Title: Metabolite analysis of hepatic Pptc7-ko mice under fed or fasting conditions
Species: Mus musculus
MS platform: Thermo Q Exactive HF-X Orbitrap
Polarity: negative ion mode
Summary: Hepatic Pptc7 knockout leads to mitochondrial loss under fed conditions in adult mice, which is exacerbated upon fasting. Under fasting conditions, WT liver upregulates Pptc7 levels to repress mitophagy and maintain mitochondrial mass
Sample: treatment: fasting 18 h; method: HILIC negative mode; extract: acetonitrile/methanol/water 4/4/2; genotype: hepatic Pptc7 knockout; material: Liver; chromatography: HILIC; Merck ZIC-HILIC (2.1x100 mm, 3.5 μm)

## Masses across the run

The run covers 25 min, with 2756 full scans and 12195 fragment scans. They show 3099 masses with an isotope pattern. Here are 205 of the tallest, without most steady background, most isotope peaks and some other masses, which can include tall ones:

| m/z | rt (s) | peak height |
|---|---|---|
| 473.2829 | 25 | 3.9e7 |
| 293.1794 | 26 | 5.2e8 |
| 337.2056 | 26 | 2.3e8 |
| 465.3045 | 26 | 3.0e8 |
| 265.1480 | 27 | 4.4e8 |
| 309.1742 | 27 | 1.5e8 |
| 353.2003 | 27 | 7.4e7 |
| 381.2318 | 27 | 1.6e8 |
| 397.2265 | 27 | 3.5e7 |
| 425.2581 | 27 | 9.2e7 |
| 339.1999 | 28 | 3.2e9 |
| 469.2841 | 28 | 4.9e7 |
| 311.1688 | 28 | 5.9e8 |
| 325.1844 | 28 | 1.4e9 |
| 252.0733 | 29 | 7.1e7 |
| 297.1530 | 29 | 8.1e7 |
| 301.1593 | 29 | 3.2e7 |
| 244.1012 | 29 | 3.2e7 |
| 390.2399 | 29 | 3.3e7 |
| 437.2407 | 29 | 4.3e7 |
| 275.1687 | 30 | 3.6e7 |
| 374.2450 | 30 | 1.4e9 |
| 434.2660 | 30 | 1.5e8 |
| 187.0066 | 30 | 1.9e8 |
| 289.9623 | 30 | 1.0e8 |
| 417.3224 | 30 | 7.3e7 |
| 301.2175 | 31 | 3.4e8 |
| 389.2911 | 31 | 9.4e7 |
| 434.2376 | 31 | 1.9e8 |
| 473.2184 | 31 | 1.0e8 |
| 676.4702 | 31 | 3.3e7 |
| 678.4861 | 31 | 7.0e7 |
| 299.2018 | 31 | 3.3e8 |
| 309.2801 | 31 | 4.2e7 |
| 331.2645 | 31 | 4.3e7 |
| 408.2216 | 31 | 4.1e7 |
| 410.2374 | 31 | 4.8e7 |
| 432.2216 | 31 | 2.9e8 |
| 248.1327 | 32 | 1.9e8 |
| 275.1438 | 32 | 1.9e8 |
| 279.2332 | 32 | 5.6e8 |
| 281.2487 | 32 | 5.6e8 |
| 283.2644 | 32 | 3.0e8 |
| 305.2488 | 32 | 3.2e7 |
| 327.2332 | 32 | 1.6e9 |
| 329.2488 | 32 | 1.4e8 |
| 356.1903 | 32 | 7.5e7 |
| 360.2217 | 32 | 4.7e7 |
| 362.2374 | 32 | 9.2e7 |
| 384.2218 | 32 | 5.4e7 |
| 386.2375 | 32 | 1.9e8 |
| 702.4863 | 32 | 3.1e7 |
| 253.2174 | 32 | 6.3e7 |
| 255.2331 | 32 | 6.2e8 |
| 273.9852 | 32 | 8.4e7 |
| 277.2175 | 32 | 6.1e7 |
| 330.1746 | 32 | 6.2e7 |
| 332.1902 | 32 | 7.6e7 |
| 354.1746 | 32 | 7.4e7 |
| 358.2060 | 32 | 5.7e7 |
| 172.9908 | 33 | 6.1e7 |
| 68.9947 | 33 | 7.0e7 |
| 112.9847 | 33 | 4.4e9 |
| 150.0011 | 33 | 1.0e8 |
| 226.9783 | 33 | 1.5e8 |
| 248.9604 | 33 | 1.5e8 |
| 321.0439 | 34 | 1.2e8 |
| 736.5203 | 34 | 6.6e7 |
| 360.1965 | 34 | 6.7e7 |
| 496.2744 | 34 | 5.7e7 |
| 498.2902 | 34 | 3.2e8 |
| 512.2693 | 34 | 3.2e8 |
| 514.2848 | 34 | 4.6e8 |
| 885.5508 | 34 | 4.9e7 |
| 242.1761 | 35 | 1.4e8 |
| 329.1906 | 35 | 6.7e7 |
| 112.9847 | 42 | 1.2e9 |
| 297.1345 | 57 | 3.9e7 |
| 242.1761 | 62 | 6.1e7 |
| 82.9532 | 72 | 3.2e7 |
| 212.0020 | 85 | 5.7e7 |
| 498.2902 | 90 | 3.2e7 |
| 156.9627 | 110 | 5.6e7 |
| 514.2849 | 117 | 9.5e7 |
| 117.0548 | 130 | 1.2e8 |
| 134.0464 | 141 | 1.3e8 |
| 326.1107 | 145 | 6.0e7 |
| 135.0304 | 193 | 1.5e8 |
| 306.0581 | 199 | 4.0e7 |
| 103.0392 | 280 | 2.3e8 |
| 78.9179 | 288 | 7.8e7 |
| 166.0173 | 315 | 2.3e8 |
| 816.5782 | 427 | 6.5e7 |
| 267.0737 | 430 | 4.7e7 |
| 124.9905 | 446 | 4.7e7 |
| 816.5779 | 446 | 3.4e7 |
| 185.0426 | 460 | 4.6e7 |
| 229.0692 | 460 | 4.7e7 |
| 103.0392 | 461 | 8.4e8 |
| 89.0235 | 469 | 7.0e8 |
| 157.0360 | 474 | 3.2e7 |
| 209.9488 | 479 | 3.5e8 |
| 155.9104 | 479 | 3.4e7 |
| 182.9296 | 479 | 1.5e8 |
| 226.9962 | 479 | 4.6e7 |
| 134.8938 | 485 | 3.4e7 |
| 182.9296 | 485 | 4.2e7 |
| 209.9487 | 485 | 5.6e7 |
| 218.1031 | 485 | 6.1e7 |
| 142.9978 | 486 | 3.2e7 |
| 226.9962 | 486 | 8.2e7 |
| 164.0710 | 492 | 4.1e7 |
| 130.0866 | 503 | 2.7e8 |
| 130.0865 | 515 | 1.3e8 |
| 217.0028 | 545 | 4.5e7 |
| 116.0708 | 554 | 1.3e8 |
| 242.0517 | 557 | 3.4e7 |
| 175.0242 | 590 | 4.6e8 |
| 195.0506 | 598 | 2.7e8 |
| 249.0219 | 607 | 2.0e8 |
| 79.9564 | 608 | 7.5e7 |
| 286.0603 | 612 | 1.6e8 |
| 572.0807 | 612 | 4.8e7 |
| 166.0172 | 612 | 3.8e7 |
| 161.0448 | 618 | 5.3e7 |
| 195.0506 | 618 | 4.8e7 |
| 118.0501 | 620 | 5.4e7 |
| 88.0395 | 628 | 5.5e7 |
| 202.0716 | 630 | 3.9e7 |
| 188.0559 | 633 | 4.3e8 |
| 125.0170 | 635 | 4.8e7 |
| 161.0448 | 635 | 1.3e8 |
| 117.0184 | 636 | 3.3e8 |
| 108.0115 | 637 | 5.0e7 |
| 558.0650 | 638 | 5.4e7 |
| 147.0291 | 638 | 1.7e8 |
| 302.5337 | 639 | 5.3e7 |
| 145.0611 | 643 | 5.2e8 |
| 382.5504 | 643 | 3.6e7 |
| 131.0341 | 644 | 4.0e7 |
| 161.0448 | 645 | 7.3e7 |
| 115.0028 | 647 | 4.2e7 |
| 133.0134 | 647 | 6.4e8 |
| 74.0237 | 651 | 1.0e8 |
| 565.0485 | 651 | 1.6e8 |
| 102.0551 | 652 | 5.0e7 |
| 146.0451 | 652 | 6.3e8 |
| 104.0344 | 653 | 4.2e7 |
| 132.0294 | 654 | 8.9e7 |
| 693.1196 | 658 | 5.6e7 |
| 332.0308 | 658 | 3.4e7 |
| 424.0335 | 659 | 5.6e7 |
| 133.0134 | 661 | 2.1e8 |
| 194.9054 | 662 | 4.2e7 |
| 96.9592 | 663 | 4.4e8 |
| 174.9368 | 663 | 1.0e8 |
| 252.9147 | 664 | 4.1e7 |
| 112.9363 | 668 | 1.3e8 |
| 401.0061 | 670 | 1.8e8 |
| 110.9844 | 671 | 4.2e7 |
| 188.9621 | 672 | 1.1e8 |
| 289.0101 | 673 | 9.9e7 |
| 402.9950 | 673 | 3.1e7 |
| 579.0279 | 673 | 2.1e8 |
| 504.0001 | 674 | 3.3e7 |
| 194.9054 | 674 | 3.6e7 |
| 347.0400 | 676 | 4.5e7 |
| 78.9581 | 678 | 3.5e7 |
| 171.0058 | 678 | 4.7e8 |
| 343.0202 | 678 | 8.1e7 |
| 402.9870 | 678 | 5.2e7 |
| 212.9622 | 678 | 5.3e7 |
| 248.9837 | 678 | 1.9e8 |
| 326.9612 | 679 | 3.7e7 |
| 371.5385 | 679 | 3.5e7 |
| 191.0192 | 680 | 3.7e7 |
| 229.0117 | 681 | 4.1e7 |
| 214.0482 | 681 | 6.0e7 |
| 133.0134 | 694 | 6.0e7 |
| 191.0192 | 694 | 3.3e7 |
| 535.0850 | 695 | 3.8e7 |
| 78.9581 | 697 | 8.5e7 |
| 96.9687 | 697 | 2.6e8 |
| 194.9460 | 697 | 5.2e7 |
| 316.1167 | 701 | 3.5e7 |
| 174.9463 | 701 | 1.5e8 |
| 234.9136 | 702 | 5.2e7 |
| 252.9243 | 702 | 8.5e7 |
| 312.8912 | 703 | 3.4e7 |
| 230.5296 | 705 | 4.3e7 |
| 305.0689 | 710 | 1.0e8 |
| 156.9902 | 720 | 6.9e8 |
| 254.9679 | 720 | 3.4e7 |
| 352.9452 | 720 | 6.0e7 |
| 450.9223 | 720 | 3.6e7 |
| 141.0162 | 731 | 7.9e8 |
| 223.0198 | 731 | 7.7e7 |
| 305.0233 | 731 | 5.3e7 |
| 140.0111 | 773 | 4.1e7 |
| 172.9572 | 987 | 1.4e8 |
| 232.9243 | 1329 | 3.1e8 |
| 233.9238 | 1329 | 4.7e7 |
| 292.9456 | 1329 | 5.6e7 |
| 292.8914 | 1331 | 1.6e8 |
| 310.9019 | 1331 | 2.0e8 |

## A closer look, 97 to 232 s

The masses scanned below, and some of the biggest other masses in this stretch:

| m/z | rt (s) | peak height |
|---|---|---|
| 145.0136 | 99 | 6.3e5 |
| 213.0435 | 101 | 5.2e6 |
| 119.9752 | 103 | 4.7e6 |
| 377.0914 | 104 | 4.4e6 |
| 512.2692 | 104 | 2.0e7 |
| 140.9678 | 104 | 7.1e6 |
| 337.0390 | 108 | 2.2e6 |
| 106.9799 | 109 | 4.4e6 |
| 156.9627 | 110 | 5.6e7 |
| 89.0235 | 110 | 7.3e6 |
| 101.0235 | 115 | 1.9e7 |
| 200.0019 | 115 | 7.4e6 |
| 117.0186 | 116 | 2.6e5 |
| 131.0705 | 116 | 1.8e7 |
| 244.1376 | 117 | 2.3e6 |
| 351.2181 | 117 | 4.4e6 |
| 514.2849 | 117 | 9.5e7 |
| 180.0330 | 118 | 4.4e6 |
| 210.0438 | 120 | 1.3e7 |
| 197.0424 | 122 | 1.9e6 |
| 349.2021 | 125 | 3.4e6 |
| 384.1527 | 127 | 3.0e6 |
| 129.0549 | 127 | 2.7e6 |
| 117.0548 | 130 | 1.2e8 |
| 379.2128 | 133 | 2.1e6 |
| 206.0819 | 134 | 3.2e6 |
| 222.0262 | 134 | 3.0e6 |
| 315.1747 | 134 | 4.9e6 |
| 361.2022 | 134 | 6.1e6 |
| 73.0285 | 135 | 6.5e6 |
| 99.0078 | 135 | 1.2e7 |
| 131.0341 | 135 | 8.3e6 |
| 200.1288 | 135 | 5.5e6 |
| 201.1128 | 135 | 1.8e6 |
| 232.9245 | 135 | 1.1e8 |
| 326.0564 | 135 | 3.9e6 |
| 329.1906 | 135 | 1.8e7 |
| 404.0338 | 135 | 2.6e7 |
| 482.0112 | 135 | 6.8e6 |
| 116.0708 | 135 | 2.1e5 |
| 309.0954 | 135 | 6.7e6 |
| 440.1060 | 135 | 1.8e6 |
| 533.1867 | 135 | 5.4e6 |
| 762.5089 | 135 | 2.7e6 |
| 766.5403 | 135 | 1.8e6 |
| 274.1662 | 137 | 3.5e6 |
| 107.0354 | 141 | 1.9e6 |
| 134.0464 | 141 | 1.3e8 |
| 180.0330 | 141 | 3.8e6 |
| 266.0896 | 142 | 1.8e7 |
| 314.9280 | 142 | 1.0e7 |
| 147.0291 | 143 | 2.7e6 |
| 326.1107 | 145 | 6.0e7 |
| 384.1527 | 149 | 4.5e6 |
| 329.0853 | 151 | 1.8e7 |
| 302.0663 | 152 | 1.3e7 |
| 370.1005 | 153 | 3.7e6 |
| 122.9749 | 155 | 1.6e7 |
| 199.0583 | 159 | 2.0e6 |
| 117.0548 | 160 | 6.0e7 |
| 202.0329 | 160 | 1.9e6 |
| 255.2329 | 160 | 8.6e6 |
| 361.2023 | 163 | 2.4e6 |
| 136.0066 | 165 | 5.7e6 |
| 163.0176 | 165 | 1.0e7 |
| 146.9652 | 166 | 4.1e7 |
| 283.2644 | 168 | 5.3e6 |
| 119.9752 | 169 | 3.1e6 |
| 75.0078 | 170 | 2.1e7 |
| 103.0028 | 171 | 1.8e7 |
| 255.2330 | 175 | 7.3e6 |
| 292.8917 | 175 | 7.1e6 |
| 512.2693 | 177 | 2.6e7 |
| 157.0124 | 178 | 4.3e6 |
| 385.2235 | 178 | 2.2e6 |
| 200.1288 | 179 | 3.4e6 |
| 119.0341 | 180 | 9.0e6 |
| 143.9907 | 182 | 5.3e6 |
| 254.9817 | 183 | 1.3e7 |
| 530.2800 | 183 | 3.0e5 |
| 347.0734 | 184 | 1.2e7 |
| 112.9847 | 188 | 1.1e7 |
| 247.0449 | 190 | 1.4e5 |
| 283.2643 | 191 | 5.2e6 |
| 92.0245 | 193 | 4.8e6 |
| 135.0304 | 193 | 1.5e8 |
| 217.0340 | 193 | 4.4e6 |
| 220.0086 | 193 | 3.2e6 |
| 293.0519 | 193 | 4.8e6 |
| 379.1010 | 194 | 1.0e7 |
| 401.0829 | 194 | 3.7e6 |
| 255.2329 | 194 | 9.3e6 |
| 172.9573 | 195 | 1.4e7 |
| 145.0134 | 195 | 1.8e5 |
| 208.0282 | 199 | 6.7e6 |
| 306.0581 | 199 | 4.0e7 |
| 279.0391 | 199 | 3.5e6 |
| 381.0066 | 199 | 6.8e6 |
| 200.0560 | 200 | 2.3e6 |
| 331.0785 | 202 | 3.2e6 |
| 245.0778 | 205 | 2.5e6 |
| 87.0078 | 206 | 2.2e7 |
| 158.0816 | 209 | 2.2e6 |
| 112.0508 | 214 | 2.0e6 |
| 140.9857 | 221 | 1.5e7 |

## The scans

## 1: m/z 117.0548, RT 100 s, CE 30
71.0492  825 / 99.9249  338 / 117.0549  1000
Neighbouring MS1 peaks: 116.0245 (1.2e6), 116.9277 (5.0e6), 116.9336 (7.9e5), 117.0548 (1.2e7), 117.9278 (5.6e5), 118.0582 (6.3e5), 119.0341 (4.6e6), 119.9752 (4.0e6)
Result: The ion is C5H9O3-. Class: Fatty Acyls.
Fragment ions:
  117.0549: C5H9O3- (precursor)
  71.0492: C4H7O- loss of CH2O2

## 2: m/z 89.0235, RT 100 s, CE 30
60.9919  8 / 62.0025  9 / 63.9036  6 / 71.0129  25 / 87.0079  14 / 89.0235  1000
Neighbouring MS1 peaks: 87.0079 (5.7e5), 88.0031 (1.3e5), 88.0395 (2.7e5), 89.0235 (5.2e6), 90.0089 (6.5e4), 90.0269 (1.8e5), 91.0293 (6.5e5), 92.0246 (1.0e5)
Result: Likely formula C3H6O3 ([M-H]-, ion C3H5O3-).
Fragment ions:
  89.0235: C3H5O3- (precursor)
  71.0129: C3H3O2- loss of H2O
  60.9919: CHO3- loss of C2H4

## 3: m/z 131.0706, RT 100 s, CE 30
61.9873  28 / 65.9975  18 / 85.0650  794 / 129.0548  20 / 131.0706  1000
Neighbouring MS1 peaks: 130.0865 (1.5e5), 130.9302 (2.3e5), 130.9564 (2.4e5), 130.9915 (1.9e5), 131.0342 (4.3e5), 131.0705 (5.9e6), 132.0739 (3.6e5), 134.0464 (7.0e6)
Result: The ion is C6H11O3-.
Fragment ions:
  131.0706: C6H11O3- (precursor)
  85.0650: C5H9O- loss of CH2O2

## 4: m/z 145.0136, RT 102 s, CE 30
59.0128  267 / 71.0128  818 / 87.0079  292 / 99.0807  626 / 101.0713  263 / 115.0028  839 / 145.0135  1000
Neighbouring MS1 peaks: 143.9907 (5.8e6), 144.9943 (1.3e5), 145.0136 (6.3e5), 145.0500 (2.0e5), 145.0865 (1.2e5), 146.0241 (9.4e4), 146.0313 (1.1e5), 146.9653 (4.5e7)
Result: The ion is C5H5O5-.
Fragment ions:
  145.0135: C5H5O5- (precursor)
  115.0028: C4H3O4- loss of CH2O
  87.0079: C3H3O3- loss of C2H2O2
  71.0128: C3H3O2- loss of C2H2O3
  59.0128: C2H3O2- loss of C3H2O3

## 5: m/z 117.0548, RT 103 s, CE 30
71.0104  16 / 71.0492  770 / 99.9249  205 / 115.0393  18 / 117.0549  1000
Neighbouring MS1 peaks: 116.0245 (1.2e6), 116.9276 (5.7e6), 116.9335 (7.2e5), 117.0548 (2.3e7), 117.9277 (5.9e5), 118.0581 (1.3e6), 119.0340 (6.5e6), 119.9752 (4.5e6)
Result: The ion is C5H9O3-. Class: Fatty Acyls.
Fragment ions:
  117.0549: C5H9O3- (precursor)
  71.0492: C4H7O- loss of CH2O2

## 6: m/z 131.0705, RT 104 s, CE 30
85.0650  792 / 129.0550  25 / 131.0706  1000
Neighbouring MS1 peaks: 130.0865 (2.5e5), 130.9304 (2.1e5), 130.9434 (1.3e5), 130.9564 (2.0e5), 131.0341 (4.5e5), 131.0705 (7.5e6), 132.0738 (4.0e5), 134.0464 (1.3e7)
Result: The ion is C6H11O3-.
Fragment ions:
  131.0706: C6H11O3- (precursor)
  85.0650: C5H9O- loss of CH2O2

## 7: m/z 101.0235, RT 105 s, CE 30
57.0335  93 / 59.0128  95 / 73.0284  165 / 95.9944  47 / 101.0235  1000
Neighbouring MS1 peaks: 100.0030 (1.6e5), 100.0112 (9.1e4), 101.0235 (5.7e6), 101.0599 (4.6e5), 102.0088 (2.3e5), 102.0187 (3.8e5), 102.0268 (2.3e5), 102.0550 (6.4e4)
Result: The ion is C4H5O3-.
Fragment ions:
  101.0235: C4H5O3- (precursor)
  73.0284: C3H5O2- loss of CO
  59.0128: C2H3O2- loss of C2H2O
  57.0335: C3H5O- loss of CO2

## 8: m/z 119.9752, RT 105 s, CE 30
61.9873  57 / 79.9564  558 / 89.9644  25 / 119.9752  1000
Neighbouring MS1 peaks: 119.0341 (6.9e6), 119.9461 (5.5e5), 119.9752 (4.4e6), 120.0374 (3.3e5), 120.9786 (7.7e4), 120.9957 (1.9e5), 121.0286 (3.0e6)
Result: The ion is C2H2NO3S-.
Fragment ions:
  119.9752: C2H2NO3S- (precursor)
  89.9644: CNO2S- loss of CH2O

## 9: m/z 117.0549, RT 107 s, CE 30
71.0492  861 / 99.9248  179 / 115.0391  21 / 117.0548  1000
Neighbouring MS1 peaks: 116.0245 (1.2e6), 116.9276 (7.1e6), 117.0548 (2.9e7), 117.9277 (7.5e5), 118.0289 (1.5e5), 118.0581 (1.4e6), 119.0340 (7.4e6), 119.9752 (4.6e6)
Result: The ion is C5H9O3-. Class: Fatty Acyls.
Fragment ions:
  117.0548: C5H9O3- (precursor)
  71.0492: C4H7O- loss of CH2O2

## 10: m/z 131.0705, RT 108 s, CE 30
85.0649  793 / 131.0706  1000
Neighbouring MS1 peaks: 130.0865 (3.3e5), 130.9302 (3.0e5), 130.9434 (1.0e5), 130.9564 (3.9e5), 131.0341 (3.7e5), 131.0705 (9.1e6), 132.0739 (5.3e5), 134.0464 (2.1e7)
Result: The ion is C6H11O3-.
Fragment ions:
  131.0706: C6H11O3- (precursor)
  85.0649: C5H9O- loss of CH2O2

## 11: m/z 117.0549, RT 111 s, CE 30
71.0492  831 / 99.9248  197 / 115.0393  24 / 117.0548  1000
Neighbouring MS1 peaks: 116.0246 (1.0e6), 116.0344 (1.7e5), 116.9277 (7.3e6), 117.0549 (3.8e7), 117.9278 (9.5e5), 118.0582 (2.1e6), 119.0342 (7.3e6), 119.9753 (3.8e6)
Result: The ion is C5H9O3-. Class: Fatty Acyls.
Fragment ions:
  117.0548: C5H9O3- (precursor)
  71.0492: C4H7O- loss of CH2O2

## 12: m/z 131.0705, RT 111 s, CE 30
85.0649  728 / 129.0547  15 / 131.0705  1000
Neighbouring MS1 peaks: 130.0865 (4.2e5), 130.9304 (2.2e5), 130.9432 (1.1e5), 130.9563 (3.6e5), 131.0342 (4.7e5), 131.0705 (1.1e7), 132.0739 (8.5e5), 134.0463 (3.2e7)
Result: The ion is C6H11O3-. Class: Fatty Acyls.
Fragment ions:
  131.0705: C6H11O3- (precursor)
  85.0649: C5H9O- loss of CH2O2

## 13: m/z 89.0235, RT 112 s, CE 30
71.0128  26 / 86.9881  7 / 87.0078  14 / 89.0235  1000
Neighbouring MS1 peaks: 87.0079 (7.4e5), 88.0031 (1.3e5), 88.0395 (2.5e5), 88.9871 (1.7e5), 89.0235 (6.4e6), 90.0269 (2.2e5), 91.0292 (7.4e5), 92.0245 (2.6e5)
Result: Likely formula C3H6O3 ([M-H]-, ion C3H5O3-).
Possible structures for C3H6O3 [M-H]- (probability):
  Lactic acid, CC(O)C(=O)O: 0.24
  Dihydroxyacetone, O=C(CO)CO: 0.13
  something else: 0.63
Fragment ions:
  89.0235: C3H5O3- (precursor)
  71.0128: C3H3O2- loss of H2O

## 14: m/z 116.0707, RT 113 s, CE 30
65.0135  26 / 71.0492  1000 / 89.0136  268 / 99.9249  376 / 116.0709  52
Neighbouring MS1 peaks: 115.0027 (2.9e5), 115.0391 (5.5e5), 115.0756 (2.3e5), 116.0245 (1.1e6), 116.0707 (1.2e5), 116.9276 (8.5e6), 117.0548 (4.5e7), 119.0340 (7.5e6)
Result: The ion is C5H10NO2-.
Fragment ions:
  116.0709: C5H10NO2- (precursor)
  71.0492: C4H7O- loss of CH3NO

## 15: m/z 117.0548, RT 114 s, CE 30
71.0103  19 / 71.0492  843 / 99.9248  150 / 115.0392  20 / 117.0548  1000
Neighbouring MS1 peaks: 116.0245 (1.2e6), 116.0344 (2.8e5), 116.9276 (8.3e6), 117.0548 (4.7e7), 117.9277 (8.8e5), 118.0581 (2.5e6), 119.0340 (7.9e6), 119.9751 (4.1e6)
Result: The ion is C5H9O3-. Class: Fatty Acyls.
Fragment ions:
  117.0548: C5H9O3- (precursor)
  71.0492: C4H7O- loss of CH2O2

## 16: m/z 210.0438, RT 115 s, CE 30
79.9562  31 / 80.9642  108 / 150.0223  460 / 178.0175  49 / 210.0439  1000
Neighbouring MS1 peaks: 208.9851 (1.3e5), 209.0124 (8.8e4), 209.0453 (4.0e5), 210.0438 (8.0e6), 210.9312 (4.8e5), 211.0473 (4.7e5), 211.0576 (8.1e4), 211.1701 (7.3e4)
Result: The ion is C6H12NO5S-. Class: Carboxylic acids and derivatives.
Fragment ions:
  210.0439: C6H12NO5S- (precursor)
  178.0175: C5H8NO4S- loss of CH4O
  150.0223: C4H8NO3S- loss of C2H4O2
  80.9642: HO3S- loss of C6H11NO2

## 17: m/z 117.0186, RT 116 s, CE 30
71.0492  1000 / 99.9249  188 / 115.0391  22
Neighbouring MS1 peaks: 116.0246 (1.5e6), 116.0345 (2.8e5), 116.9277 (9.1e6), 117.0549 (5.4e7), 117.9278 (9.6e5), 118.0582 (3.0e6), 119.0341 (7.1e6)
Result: Ion formula probably C4H5O4-. Another ion of the same compound would help confirm this. The spectrum may be mixed.

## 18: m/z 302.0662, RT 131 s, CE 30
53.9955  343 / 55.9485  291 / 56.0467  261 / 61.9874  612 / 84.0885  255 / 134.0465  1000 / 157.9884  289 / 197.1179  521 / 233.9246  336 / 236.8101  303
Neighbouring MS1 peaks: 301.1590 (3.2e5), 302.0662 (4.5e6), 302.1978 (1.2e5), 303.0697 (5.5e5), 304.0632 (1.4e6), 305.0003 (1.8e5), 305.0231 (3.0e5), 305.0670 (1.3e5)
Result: Ion formula probably C10H13ClN5O4-.

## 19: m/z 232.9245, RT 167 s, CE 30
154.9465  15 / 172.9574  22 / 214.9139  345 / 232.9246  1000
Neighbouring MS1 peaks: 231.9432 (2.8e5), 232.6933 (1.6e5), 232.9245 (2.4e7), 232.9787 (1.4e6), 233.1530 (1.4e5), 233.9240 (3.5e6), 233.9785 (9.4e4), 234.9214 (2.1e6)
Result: Likely inorganic or metal-containing ion.

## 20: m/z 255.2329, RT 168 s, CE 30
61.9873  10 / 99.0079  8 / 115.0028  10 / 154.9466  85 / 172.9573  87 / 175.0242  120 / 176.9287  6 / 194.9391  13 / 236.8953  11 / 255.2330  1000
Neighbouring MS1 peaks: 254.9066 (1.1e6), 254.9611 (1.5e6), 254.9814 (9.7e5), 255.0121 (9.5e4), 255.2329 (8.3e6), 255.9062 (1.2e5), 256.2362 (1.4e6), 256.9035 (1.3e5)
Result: Ion formula probably C16H31O2-. A better scan would help confirm this.

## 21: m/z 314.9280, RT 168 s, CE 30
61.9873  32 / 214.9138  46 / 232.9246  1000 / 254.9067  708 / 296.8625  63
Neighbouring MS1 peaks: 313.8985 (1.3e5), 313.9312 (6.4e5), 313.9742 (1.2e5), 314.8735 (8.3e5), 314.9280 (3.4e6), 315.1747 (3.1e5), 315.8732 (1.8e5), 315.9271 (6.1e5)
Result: Likely inorganic or metal-containing ion.

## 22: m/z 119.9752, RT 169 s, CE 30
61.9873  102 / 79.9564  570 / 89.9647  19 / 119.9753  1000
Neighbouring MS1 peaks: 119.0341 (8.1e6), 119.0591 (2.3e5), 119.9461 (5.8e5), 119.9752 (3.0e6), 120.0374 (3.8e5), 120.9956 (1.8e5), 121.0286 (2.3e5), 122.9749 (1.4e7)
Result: Ion formula probably C2H2NO3S-.

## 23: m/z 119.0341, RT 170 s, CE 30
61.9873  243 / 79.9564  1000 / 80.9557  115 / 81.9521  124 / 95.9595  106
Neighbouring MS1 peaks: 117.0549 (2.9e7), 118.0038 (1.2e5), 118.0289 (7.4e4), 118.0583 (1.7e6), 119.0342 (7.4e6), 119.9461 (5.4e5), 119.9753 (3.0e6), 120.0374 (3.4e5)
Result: Ion formula probably C4H7O4-. Some main peaks are unassigned, so the spectrum may be mixed.

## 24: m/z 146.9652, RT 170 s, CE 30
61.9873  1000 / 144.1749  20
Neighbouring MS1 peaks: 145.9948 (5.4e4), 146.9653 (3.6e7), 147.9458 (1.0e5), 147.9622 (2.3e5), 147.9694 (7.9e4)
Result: Likely inorganic or metal-containing ion.

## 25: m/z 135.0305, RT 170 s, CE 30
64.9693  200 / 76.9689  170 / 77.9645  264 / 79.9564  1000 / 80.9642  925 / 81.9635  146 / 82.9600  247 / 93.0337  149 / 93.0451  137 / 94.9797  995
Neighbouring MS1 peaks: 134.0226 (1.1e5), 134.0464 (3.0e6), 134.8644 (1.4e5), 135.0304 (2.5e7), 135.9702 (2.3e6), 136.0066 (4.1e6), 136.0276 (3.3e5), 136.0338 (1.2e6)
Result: Ion formula probably C5H3N4O-. A better scan would help confirm this. Some main peaks are unassigned, so the spectrum may be mixed.

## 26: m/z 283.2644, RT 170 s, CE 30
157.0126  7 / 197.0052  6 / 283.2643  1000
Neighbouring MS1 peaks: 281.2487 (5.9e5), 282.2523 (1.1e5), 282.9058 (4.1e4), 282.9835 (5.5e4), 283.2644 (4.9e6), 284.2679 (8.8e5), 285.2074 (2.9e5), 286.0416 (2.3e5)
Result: Ion formula probably C18H35O2-.

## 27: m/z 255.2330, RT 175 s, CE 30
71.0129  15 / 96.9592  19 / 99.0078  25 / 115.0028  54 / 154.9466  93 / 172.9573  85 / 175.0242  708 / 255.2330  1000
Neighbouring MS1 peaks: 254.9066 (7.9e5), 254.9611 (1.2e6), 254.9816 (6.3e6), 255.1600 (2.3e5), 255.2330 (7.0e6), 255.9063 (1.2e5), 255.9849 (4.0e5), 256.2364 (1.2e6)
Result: Ion formula probably C16H31O2-. A better scan would help confirm this. The spectrum may be mixed.

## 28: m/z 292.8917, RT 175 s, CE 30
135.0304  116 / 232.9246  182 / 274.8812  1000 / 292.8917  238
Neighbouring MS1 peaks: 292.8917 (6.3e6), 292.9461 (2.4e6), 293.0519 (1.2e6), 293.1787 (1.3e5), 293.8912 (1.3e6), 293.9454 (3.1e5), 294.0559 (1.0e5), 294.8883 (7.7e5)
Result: Ion formula probably C5H3Cl2O8S-.
Fragment ions:
  292.8917: C5H3Cl2O8S- (precursor)
  274.8812: C5HCl2O7S- loss of H2O
  232.9246: C4H3Cl2O7- loss of COS

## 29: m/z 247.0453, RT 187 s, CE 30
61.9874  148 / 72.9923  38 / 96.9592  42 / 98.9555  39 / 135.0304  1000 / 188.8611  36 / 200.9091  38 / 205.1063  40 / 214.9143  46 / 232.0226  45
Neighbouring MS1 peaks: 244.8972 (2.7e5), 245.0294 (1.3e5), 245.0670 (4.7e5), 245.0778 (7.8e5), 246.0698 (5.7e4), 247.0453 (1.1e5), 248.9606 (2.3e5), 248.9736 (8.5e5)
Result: Tentative formulas, best first: C10H7N4O4- 0.08.

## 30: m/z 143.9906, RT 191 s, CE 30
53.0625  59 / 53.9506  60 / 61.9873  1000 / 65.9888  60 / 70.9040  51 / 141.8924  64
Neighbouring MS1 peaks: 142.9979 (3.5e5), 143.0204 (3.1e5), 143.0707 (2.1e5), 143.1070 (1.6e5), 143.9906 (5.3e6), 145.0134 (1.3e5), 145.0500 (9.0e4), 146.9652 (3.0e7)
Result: Likely inorganic or metal-containing ion.

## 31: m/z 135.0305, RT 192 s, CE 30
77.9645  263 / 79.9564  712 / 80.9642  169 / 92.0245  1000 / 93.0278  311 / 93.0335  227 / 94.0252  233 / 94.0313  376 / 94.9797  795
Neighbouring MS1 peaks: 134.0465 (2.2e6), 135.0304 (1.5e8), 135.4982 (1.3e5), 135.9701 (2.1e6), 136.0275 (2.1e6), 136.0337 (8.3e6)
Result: The ion is C5H3N4O-. Some main peaks are unassigned, so the spectrum may be mixed.

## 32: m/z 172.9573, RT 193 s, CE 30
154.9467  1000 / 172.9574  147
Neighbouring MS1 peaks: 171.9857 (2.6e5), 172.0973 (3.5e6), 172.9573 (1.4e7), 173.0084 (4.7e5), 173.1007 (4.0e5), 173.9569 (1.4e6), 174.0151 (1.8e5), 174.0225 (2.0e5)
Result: Likely inorganic or metal-containing ion. A better scan would help confirm this.

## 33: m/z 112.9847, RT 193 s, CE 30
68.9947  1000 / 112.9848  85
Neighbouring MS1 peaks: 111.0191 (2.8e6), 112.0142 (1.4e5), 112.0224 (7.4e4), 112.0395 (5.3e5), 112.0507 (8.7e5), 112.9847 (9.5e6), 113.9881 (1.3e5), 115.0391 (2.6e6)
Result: [M-H]- of C2HF3O2, probably Trifluoroacetic acid, O=C(O)C(F)(F)F. Class: Carboxylic acids and derivatives. A better scan would help confirm this.
Possible structures for C2HF3O2 [M-H]- (probability):
  Trifluoroacetic acid, O=C(O)C(F)(F)F: 0.77
  something else: 0.23
Fragment ions:
  112.9848: C2F3O2- (precursor)
  68.9947: CF3- loss of CO2

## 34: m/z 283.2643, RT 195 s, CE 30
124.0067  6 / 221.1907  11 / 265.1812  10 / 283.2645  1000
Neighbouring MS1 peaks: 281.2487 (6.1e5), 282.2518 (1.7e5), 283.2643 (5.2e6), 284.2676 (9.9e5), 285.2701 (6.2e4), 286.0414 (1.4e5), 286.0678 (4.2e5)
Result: Ion formula probably C18H35O2-.

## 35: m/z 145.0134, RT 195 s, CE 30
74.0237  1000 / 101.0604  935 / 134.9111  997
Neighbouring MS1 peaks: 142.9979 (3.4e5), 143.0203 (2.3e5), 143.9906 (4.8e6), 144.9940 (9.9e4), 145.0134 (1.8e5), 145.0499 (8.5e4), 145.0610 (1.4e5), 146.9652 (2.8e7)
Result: Ion formula probably C5H5O5-. A better scan would help confirm this. The spectrum may be mixed.

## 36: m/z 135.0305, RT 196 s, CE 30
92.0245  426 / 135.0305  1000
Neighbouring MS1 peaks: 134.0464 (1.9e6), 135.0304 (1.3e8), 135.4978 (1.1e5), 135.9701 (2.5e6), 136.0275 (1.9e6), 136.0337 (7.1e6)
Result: The ion is C5H3N4O-. A better scan would help confirm this.
Fragment ions:
  135.0305: C5H3N4O- (precursor)
  92.0245: C4H2N3- loss of HNCO

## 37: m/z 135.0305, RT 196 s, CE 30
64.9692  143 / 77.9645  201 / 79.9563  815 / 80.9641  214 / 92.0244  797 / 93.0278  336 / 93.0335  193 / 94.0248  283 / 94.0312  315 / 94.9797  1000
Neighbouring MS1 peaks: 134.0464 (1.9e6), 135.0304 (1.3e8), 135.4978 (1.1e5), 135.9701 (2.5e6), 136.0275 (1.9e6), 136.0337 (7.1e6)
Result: The ion is C5H3N4O-. Some main peaks are unassigned, so the spectrum may be mixed.

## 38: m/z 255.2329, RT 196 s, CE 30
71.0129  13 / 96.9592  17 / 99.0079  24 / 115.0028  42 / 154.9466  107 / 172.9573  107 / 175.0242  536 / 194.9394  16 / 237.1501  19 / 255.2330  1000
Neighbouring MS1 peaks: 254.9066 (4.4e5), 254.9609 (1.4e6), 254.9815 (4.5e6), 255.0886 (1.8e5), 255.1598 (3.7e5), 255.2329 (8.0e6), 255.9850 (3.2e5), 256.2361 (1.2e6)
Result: Ion formula probably C16H31O2-. A better scan would help confirm this.

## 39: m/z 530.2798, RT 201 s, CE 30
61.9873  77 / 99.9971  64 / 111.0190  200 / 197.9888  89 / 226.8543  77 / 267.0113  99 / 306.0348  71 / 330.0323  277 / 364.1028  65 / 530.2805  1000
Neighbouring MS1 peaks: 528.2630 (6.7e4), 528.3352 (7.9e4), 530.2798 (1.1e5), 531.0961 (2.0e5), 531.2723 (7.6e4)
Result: Unknown.

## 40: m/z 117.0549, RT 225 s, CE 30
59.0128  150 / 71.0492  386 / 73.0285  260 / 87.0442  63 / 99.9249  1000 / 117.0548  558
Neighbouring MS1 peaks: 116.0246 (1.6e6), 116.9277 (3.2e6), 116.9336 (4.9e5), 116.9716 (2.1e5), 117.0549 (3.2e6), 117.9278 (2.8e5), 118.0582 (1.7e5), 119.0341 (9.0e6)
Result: The ion is C5H9O3-. The spectrum may be mixed.

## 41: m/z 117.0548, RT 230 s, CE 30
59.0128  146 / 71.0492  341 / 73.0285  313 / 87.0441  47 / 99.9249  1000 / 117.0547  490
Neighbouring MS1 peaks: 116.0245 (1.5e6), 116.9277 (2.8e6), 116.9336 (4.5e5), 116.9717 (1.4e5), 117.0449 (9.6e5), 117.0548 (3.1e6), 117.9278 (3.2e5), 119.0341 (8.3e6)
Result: The ion is C5H9O3-. The spectrum may be mixed.

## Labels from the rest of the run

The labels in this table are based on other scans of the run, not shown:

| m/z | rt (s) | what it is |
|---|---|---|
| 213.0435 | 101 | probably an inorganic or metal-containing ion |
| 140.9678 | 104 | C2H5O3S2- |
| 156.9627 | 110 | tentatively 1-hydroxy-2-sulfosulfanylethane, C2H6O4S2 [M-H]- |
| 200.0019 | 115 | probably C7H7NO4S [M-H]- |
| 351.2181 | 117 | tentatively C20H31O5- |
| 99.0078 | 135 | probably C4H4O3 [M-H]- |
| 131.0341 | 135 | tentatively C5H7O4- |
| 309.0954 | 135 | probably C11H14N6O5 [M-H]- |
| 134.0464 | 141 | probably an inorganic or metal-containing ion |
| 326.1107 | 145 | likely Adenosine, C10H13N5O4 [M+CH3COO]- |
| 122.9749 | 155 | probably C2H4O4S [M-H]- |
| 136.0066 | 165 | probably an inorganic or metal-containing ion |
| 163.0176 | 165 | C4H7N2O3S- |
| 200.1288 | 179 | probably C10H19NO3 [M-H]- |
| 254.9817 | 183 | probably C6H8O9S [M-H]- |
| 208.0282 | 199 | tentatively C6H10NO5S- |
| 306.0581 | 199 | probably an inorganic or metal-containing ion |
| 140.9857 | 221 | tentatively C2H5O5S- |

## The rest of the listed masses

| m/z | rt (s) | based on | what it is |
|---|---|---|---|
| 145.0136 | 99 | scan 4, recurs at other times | C5H5O5- (perhaps background, or a peak's tail) |
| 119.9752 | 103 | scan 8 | C2H2NO3S- |
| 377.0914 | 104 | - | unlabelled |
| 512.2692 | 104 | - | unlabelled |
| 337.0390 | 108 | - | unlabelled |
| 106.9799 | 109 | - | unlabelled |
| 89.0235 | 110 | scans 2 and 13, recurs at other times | probably C3H6O3 [M-H]- (perhaps background, or a peak's tail) |
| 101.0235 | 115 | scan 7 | C4H5O3- |
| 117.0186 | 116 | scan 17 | tentatively C4H5O4- (the spectrum may be mixed) |
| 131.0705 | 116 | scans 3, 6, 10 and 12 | C6H11O3- |
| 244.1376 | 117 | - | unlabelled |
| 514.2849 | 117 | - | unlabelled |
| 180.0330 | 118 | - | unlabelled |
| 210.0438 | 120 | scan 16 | C6H12NO5S- |
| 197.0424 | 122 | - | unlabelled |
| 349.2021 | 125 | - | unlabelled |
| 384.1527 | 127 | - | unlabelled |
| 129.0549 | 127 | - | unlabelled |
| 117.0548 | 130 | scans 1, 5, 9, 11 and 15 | C5H9O3- |
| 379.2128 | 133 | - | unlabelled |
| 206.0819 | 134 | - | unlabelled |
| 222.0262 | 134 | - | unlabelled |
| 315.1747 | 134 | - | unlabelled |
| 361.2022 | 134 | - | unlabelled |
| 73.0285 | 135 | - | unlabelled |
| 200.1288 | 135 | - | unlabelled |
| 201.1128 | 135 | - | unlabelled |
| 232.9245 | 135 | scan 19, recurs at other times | probably an inorganic or metal-containing ion (perhaps background, or a peak's tail) |
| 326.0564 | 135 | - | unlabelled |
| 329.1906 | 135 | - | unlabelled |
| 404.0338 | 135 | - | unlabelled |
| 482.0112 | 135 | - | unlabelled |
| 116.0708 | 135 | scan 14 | C5H10NO2- |
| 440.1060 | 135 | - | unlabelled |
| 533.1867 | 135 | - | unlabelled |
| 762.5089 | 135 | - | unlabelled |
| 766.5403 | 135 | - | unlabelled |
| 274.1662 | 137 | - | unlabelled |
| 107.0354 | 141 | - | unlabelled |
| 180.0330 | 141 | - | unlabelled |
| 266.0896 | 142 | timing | probably [M-H]- of the molecule that gives 326.1107 (likely Adenosine) |
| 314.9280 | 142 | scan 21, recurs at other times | probably an inorganic or metal-containing ion (perhaps background, or a peak's tail) |
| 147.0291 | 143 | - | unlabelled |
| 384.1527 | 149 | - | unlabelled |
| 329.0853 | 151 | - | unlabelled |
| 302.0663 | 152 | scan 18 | tentatively C10H13ClN5O4- |
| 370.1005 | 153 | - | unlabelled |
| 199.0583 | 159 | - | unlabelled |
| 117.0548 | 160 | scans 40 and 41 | probably C5H9O3- (the spectrum may be mixed) |
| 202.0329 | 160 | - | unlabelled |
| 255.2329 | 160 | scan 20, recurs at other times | tentatively C16H31O2- (perhaps background, or a peak's tail) |
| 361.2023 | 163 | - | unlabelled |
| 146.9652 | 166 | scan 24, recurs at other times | probably an inorganic or metal-containing ion (perhaps background, or a peak's tail) |
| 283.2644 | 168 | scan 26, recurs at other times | tentatively C18H35O2- (perhaps background, or a peak's tail) |
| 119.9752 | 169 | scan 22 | tentatively C2H2NO3S- |
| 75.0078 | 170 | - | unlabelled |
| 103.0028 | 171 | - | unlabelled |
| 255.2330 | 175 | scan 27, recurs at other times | tentatively C16H31O2- (the spectrum may be mixed) (perhaps background, or a peak's tail) |
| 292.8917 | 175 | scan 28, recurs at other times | tentatively C5H3Cl2O8S- (perhaps background, or a peak's tail) |
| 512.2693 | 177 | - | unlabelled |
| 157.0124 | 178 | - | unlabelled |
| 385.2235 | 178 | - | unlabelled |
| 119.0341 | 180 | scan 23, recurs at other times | tentatively C4H7O4- (the spectrum may be mixed) (perhaps background, or a peak's tail) |
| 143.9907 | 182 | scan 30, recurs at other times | probably an inorganic or metal-containing ion (perhaps background, or a peak's tail) |
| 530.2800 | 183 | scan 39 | unlabelled |
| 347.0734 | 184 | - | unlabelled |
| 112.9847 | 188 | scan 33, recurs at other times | likely Trifluoroacetic acid, C2HF3O2 [M-H]-, usually a lab contaminant (perhaps background, or a peak's tail) |
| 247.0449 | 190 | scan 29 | unlabelled |
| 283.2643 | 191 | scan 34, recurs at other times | tentatively C18H35O2- (perhaps background, or a peak's tail) |
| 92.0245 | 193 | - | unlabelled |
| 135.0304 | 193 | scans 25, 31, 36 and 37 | tentatively C5H3N4O- (the spectrum may be mixed) |
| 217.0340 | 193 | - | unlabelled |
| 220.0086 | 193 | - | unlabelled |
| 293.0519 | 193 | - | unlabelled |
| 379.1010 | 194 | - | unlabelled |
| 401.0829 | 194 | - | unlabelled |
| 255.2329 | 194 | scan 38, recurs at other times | tentatively C16H31O2- (perhaps background, or a peak's tail) |
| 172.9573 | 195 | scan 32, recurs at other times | probably an inorganic or metal-containing ion (perhaps background, or a peak's tail) |
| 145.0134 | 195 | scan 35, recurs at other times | tentatively C5H5O5- (the spectrum may be mixed) (perhaps background, or a peak's tail) |
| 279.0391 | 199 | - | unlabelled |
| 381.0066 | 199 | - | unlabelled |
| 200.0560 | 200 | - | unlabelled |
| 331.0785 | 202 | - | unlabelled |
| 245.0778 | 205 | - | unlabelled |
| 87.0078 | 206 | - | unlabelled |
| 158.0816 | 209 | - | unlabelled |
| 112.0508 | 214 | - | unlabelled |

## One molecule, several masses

- At 145 s, 2 masses probably come from one molecule, likely Adenosine (C10H13N5O4): 326.1107 [M+CH3COO]- and 266.0896 [M-H]-.